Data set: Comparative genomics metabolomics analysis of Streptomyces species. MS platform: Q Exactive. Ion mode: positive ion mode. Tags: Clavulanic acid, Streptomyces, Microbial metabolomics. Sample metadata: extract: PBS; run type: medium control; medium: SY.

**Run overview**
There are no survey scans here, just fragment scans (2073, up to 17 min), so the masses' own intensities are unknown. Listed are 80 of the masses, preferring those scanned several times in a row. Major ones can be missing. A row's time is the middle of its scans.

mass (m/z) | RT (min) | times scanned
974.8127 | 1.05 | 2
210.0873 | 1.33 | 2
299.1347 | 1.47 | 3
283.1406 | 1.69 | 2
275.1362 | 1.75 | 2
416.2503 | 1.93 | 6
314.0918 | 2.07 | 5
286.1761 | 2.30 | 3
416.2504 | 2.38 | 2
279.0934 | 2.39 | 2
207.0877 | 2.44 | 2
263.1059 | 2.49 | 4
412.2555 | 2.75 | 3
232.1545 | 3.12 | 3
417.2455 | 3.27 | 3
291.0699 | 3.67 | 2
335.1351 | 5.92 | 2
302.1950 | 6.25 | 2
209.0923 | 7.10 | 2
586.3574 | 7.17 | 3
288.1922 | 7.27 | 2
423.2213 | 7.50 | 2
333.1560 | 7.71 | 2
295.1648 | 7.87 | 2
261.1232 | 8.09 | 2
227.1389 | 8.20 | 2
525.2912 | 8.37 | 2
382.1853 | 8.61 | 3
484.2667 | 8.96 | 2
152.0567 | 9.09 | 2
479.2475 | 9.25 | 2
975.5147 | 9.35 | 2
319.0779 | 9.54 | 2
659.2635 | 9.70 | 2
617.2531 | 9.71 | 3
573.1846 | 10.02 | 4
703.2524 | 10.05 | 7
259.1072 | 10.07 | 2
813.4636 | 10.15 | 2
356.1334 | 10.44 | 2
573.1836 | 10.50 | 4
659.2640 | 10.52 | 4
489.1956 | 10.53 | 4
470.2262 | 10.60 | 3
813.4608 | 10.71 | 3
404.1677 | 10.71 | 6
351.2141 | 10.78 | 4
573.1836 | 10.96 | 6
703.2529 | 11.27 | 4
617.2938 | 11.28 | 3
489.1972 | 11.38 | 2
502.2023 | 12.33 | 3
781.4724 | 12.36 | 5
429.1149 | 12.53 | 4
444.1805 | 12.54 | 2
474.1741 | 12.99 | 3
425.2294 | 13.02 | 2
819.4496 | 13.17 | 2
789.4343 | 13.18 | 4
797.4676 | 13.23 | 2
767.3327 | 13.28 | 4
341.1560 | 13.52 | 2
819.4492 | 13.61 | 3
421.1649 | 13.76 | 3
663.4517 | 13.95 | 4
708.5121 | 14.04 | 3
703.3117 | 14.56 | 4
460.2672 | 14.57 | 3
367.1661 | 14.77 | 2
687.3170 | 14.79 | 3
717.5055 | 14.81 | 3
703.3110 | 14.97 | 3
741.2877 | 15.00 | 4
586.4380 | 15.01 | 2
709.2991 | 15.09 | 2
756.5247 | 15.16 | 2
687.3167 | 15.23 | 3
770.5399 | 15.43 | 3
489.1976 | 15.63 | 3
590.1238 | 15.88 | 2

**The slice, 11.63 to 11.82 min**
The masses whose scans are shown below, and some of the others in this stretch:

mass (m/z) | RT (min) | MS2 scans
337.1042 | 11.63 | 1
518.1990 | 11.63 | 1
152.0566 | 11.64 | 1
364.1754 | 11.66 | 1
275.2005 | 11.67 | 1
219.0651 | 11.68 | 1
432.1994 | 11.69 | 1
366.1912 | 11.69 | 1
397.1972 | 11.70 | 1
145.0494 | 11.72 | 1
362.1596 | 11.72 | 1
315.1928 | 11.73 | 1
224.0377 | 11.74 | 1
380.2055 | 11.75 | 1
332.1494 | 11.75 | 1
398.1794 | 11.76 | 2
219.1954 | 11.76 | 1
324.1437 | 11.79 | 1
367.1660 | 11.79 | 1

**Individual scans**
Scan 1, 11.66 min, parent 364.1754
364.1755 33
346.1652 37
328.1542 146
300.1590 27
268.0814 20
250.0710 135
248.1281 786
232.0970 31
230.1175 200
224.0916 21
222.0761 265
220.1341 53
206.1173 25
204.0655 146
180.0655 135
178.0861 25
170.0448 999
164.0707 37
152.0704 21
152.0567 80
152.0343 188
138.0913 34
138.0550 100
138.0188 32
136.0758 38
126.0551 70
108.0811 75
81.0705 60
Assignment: Composition C19H26NO6+; not identified further.
Peak assignments:
m/z 81.0705 C6H9+
m/z 108.0811 C7H10N+
m/z 126.0551 C6H8NO2+
m/z 138.0550 C7H8NO2+
m/z 152.0343 C7H6NO3+
m/z 170.0448 C7H8NO4+
m/z 180.0655 C9H10NO3+
m/z 204.0655 C11H10NO3+
m/z 220.1341 C13H18NO2+
m/z 222.0761 C11H12NO4+
m/z 230.1175 C14H16NO2+
m/z 248.1281 C14H18NO3+
m/z 250.0710 C12H12NO5+
m/z 328.1542 C19H22NO4+ (loss of 2 H2O)
m/z 364.1755 C19H26NO6+ precursor

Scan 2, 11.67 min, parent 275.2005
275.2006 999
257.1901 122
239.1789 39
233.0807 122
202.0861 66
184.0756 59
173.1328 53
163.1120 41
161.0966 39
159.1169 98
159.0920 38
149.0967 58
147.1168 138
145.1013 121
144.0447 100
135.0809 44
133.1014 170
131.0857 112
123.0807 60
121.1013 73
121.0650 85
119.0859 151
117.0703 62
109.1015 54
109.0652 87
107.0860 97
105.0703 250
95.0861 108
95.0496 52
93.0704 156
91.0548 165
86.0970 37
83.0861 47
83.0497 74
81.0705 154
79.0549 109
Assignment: Precursor ion composition C18H27O2+; no structure assigned.
Peak assignments:
m/z 79.0549 C6H7+
m/z 81.0705 C6H9+
m/z 83.0497 C5H7O+
m/z 83.0861 C6H11+
m/z 91.0548 C7H7+
m/z 93.0704 C7H9+
m/z 95.0496 C6H7O+
m/z 95.0861 C7H11+
m/z 105.0703 C8H9+
m/z 107.0860 C8H11+
m/z 109.0652 C7H9O+
m/z 109.1015 C8H13+
m/z 117.0703 C9H9+
m/z 119.0859 C9H11+
m/z 121.0650 C8H9O+
m/z 121.1013 C9H13+
m/z 123.0807 C8H11O+
m/z 131.0857 C10H11+
m/z 133.1014 C10H13+
m/z 135.0809 C9H11O+
m/z 145.1013 C11H13+
m/z 147.1168 C11H15+
m/z 149.0967 C10H13O+
m/z 159.1169 C12H15+
m/z 161.0966 C11H13O+
m/z 163.1120 C11H15O+
m/z 173.1328 C13H17+
m/z 239.1789 C18H23+ (loss of 2 H2O)
m/z 257.1901 C18H25O+ (loss of H2O)
m/z 275.2006 C18H27O2+ precursor

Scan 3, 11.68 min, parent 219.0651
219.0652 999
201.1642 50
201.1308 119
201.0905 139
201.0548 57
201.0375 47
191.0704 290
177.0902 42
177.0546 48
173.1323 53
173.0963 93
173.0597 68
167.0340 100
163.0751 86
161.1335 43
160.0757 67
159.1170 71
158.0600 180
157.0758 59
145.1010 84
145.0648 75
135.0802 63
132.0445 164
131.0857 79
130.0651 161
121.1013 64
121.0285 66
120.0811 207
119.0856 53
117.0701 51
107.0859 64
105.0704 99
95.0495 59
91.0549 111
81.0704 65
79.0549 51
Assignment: Precursor loses H2O to 201.0548, CO to 191.0704, CH2O2 to 173.0597, C2H2O3 to 145.0648. Low-mass fragments fit 131.0857 C10H11+, 117.0701 C9H9+, 107.0859 C8H11+, 105.0704 C8H9+, 95.0495 C6H7O+, 91.0549 C7H7+, 81.0704 C6H9+, 79.0549 C6H7+. Often a marker: 91.0549 (benzyl or tropylium); isomers are possible.

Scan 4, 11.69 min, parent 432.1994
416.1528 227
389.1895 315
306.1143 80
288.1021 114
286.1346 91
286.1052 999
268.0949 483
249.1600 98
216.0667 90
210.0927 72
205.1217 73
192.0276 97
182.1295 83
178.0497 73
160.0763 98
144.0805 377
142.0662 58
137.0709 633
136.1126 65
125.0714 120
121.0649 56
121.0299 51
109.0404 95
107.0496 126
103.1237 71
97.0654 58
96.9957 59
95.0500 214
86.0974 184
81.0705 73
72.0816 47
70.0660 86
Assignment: Low-mass fragments fit 144.0805 C10H10N+, 137.0709 C7H9N2O+, 136.1126 C9H14N+, 125.0714 C6H9N2O+, 121.0649 C8H9O+, 109.0404 C5H5N2O+, 107.0496 C7H7O+, 103.1237 C5H15N2+, 97.0654 C6H9O+, 81.0705 C6H9+.

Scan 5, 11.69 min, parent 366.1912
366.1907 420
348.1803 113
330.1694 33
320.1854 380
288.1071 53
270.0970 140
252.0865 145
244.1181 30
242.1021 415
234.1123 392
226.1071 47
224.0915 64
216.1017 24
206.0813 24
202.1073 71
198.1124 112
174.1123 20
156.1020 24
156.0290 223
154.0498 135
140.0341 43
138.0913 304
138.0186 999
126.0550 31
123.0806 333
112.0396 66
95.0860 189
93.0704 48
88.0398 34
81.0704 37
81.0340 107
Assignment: Ion C19H28NO6+, likely [M+H]+ of C19H27NO6; structure open.
Peak assignments:
m/z 81.0340 C5H5O+
m/z 93.0704 C7H9+
m/z 95.0860 C7H11+
m/z 112.0396 C5H6NO2+
m/z 123.0806 C8H11O+
m/z 138.0186 C6H4NO3+
m/z 138.0913 C8H12NO+
m/z 140.0341 C6H6NO3+
m/z 154.0498 C7H8NO3+
m/z 156.0290 C6H6NO4+
m/z 198.1124 C10H16NO3+
m/z 202.1073 C9H16NO4+
m/z 224.0915 C11H14NO4+
m/z 226.1071 C11H16NO4+
m/z 234.1123 C13H16NO3+
m/z 242.1021 C11H16NO5+
m/z 252.0865 C12H14NO5+
m/z 270.0970 C12H16NO6+ (loss of C7H12)
m/z 320.1854 C18H26NO4+ (loss of CH2O2)
m/z 348.1803 C19H26NO5+ (loss of H2O)
m/z 366.1907 C19H28NO6+ precursor
Structure candidates for C19H27NO6 [M+H]+, most likely first:
Harzianic acid, CCCC=CC=CC(O)=C1C(=O)C(CC(O)(C(=O)O)C(C)C)N(C)C1=O, p=0.45
not listed, p=0.55

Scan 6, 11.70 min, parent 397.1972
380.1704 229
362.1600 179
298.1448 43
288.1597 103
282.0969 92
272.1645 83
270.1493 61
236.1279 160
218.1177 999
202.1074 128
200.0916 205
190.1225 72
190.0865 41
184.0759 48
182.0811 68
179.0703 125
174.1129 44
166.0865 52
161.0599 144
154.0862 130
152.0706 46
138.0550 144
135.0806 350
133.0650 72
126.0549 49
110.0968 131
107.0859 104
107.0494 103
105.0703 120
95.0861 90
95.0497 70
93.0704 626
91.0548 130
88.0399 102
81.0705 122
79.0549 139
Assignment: Ion C19H29N2O7+, likely [M+NH4]+ of C19H25NO7; structure open.
Peak assignments:
m/z 79.0549 C6H7+
m/z 81.0705 C6H9+
m/z 88.0399 C3H6NO2+
m/z 91.0548 C7H7+
m/z 93.0704 C7H9+
m/z 95.0497 C6H7O+
m/z 95.0861 C7H11+
m/z 105.0703 C8H9+
m/z 107.0494 C7H7O+
m/z 107.0859 C8H11+
m/z 110.0968 C7H12N+
m/z 126.0549 C6H8NO2+
m/z 133.0650 C9H9O+
m/z 135.0806 C9H11O+
m/z 138.0550 C7H8NO2+
m/z 152.0706 C8H10NO2+
m/z 154.0862 C8H12NO2+
m/z 161.0599 C10H9O2+
m/z 166.0865 C9H12NO2+
m/z 174.1129 C8H16NO3+
m/z 179.0703 C10H11O3+
m/z 182.0811 C9H12NO3+
m/z 184.0759 C12H10NO+
m/z 190.0865 C11H12NO2+
m/z 190.1225 C12H16NO+
m/z 200.0916 C9H14NO4+
m/z 202.1074 C9H16NO4+
m/z 218.1177 C13H16NO2+
m/z 236.1279 C13H18NO3+
m/z 270.1493 C17H20NO2+
m/z 272.1645 C17H22NO2+
m/z 282.0969 C13H16NO6+
m/z 288.1597 C17H22NO3+
m/z 298.1448 C18H20NO3+
m/z 362.1600 C19H24NO6+ (loss of H2O + NH3)
m/z 380.1704 C19H26NO7+ (loss of NH3)

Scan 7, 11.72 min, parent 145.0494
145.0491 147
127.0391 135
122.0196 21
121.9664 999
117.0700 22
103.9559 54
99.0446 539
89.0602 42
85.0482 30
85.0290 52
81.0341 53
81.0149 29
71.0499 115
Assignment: Composition C6H9O4+; not identified further. Much of the strong signal is not assigned to this ion.

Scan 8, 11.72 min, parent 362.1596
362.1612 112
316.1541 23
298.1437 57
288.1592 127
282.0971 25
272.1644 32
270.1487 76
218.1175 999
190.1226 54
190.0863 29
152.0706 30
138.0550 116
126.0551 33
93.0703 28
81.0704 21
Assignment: Composition C19H24NO6+; not identified further.
Peak assignments:
m/z 138.0550 C7H8NO2+
m/z 190.1226 C12H16NO+
m/z 218.1175 C13H16NO2+
m/z 270.1487 C17H20NO2+ (loss of C2H4O4)
m/z 288.1592 C17H22NO3+ (loss of C2H2O3)
m/z 298.1437 C18H20NO3+ (loss of CH2O2 + H2O)
m/z 362.1612 C19H24NO6+ precursor

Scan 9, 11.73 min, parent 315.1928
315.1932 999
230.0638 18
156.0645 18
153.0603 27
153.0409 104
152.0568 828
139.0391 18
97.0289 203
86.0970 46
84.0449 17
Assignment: Low-mass fragments fit 97.0289 C5H5O2+, 86.0970 C5H12N+.

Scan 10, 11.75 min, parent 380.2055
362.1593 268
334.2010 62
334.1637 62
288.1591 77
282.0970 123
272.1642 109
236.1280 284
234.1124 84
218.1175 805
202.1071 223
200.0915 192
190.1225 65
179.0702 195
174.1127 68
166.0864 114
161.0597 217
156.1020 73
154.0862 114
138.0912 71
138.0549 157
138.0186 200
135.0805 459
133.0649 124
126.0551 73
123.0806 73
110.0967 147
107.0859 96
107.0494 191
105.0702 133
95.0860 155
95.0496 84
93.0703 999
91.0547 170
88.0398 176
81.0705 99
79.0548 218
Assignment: Ranked ion formulas (unconfirmed): C20H30NO6+, score 0.60. If right, neutral C20H29NO6, [M+H]+. Assuming C20H30NO6+: assigned ions: 334.2010 C19H28NO4+, 288.1591 C17H22NO3+, 282.0970 C13H16NO6+, 272.1642 C17H22NO2+, 236.1280 C13H18NO3+, 234.1124 C13H16NO3+, 218.1175 C13H16NO2+, 202.1071 C9H16NO4+, 200.0915 C9H14NO4+, 190.1225 C12H16NO+, 179.0702 C10H11O3+, 174.1127 C8H16NO3+, 166.0864 C9H12NO2+, 161.0597 C10H9O2+, 156.1020 C8H14NO2+, 154.0862 C8H12NO2+, 138.0912 C8H12NO+, 138.0549 C7H8NO2+, 138.0186 C6H4NO3+, 135.0805 C9H11O+, 133.0649 C9H9O+, 126.0551 C6H8NO2+, 123.0806 C8H11O+, 110.0967 C7H12N+, 107.0859 C8H11+, 107.0494 C7H7O+, 105.0702 C8H9+, 95.0860 C7H11+, 95.0496 C6H7O+, 93.0703 C7H9+, 91.0547 C7H7+, 88.0398 C3H6NO2+, 81.0705 C6H9+, 79.0548 C6H7+.

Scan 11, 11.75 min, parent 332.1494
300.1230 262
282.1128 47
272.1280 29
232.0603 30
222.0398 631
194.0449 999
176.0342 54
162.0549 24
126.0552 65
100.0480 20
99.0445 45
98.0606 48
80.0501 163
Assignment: Ion C18H22NO5+, likely [M+H]+ of C18H21NO5; structure open.
Peak assignments:
m/z 80.0501 C5H6N+
m/z 98.0606 C5H8NO+
m/z 99.0445 C5H7O2+
m/z 126.0552 C6H8NO2+
m/z 176.0342 C9H6NO3+
m/z 194.0449 C9H8NO4+
m/z 222.0398 C10H8NO5+
m/z 282.1128 C17H16NO3+
m/z 300.1230 C17H18NO4+ (loss of CH4O)

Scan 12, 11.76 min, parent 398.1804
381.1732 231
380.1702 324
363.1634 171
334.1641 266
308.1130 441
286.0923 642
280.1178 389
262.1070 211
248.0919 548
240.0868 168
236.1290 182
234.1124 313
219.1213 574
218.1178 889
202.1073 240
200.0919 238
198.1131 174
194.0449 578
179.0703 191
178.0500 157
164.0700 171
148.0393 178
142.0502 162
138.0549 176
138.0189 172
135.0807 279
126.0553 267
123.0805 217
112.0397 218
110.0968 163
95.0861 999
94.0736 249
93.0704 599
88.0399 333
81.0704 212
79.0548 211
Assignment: Tentative composition C19H28NO8+. Another ion of the same compound would help confirm this.
Peak assignments:
m/z 79.0548 C6H7+
m/z 81.0704 C6H9+
m/z 88.0399 C3H6NO2+
m/z 93.0704 C7H9+
m/z 95.0861 C7H11+
m/z 110.0968 C7H12N+
m/z 112.0397 C5H6NO2+
m/z 123.0805 C8H11O+
m/z 126.0553 C6H8NO2+
m/z 135.0807 C9H11O+
m/z 138.0189 C6H4NO3+
m/z 138.0549 C7H8NO2+
m/z 142.0502 C6H8NO3+
m/z 148.0393 C8H6NO2+
m/z 164.0700 C9H10NO2+
m/z 178.0500 C9H8NO3+
m/z 179.0703 C10H11O3+
m/z 194.0449 C9H8NO4+
m/z 198.1131 C10H16NO3+
m/z 200.0919 C9H14NO4+
m/z 202.1073 C9H16NO4+
m/z 218.1178 C13H16NO2+
m/z 234.1124 C13H16NO3+
m/z 236.1290 C13H18NO3+
m/z 240.0868 C11H14NO5+
m/z 248.0919 C13H14NO4+
m/z 262.1070 C14H16NO4+
m/z 280.1178 C14H18NO5+
m/z 286.0923 C12H16NO7+
m/z 308.1130 C15H18NO6+ (loss of C4H10O2)
m/z 380.1702 C19H26NO7+ (loss of H2O)

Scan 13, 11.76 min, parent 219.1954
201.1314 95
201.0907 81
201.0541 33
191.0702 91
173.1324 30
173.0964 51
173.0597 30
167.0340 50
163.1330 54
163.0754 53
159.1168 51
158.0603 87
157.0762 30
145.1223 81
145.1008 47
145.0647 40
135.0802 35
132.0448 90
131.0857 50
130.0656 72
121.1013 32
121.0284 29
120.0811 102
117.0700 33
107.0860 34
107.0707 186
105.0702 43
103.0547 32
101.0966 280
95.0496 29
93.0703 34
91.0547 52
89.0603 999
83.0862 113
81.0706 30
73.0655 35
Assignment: Ranked ion formulas (unconfirmed): C12H27O3+, score 0.60. If right, neutral C12H26O3, [M+H]+. Assuming C12H27O3+: assigned product ions: 163.1330 C8H19O3+, 145.1223 C8H17O2+, 107.0707 C4H11O3+, 101.0966 C6H13O+, 83.0862 C6H11+.

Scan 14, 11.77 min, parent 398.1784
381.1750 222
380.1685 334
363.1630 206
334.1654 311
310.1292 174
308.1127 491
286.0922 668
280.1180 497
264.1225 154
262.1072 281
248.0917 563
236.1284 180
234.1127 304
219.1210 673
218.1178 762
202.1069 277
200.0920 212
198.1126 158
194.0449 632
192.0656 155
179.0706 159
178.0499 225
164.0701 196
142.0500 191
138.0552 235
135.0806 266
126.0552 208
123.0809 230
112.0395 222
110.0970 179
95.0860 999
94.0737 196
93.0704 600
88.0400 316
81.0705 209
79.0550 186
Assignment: Precursor loses H2O to 380.1685. Low-mass fragments fit 142.0500 C6H8NO3+, 138.0552 C7H8NO2+, 135.0806 C9H11O+, 126.0552 C6H8NO2+, 123.0809 C8H11O+, 112.0395 C5H6NO2+, 110.0970 C7H12N+, 95.0860 C7H11+, 93.0704 C7H9+, 88.0400 C3H6NO2+, 81.0705 C6H9+, 79.0550 C6H7+.

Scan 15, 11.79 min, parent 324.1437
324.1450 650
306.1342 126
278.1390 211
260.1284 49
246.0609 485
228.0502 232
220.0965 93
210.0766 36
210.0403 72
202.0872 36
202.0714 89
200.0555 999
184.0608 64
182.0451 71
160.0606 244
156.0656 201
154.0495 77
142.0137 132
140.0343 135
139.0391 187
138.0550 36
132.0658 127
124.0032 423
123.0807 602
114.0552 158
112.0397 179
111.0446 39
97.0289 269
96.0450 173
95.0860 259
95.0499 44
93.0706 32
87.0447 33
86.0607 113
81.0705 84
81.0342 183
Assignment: Ion C16H22NO6+, likely [M+H]+ of C16H21NO6; structure open.
Peak assignments:
m/z 81.0342 C5H5O+
m/z 81.0705 C6H9+
m/z 86.0607 C4H8NO+
m/z 95.0499 C6H7O+
m/z 95.0860 C7H11+
m/z 96.0450 C5H6NO+
m/z 97.0289 C5H5O2+
m/z 112.0397 C5H6NO2+
m/z 114.0552 C5H8NO2+
m/z 123.0807 C8H11O+
m/z 132.0658 C5H10NO3+
m/z 139.0391 C7H7O3+
m/z 140.0343 C6H6NO3+
m/z 142.0137 C5H4NO4+
m/z 154.0495 C7H8NO3+
m/z 156.0656 C7H10NO3+
m/z 160.0606 C6H10NO4+
m/z 182.0451 C8H8NO4+
m/z 184.0608 C8H10NO4+
m/z 200.0555 C8H10NO5+
m/z 202.0714 C8H12NO5+
m/z 210.0403 C9H8NO5+
m/z 220.0965 C12H14NO3+
m/z 228.0502 C9H10NO6+ (loss of C7H12)
m/z 260.1284 C15H18NO3+ (loss of CH2O2 + H2O)
m/z 278.1390 C15H20NO4+ (loss of CH2O2)
m/z 306.1342 C16H20NO5+ (loss of H2O)
m/z 324.1450 C16H22NO6+ precursor
Structure candidates for C16H21NO6 [M+H]+, most likely first:
CCCC=CC=CC(O)=C1C(=O)NC(CC(C)(O)C(=O)O)C1=O (in silico), p=0.23
not listed, p=0.77

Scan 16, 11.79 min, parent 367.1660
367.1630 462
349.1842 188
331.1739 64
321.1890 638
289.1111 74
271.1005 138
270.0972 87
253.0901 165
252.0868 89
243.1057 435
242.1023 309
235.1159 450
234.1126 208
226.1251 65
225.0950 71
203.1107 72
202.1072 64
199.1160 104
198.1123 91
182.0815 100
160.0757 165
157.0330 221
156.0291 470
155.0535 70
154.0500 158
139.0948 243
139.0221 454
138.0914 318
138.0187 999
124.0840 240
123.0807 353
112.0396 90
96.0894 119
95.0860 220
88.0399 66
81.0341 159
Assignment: Low-mass fragments fit 154.0500 C7H8NO3+, 138.0914 C8H12NO+, 123.0807 C8H11O+, 112.0396 C5H6NO2+, 95.0860 C7H11+, 88.0399 C3H6NO2+, 81.0341 C5H5O+.

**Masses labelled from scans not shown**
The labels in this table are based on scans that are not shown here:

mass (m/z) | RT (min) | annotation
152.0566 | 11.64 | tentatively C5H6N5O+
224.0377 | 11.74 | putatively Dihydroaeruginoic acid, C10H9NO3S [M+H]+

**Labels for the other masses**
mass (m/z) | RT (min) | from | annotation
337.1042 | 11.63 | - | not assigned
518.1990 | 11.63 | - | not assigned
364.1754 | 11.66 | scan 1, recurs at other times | C19H26NO6+ (perhaps background, or a peak's tail)
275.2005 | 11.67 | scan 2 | C18H27O2+
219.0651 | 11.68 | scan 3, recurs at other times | not assigned (perhaps background, or a peak's tail)
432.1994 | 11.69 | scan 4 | not assigned
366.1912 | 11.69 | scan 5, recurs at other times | probably C19H27NO6 [M+H]+ (perhaps background, or a peak's tail)
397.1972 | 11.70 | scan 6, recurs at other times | probably C19H25NO7 [M+NH4]+ (perhaps background, or a peak's tail)
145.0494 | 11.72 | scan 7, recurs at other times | probably C6H9O4+ (the spectrum may be mixed) (perhaps background, or a peak's tail)
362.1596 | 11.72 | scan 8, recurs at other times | C19H24NO6+ (perhaps background, or a peak's tail)
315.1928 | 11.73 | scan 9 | not assigned
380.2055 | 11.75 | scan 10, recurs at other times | not assigned (perhaps background, or a peak's tail)
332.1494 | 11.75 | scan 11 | probably C18H21NO5 [M+H]+
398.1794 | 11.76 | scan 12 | tentatively C19H28NO8+
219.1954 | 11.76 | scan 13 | not assigned
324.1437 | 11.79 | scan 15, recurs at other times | probably C16H21NO6 [M+H]+ (perhaps background, or a peak's tail)
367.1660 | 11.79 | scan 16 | not assigned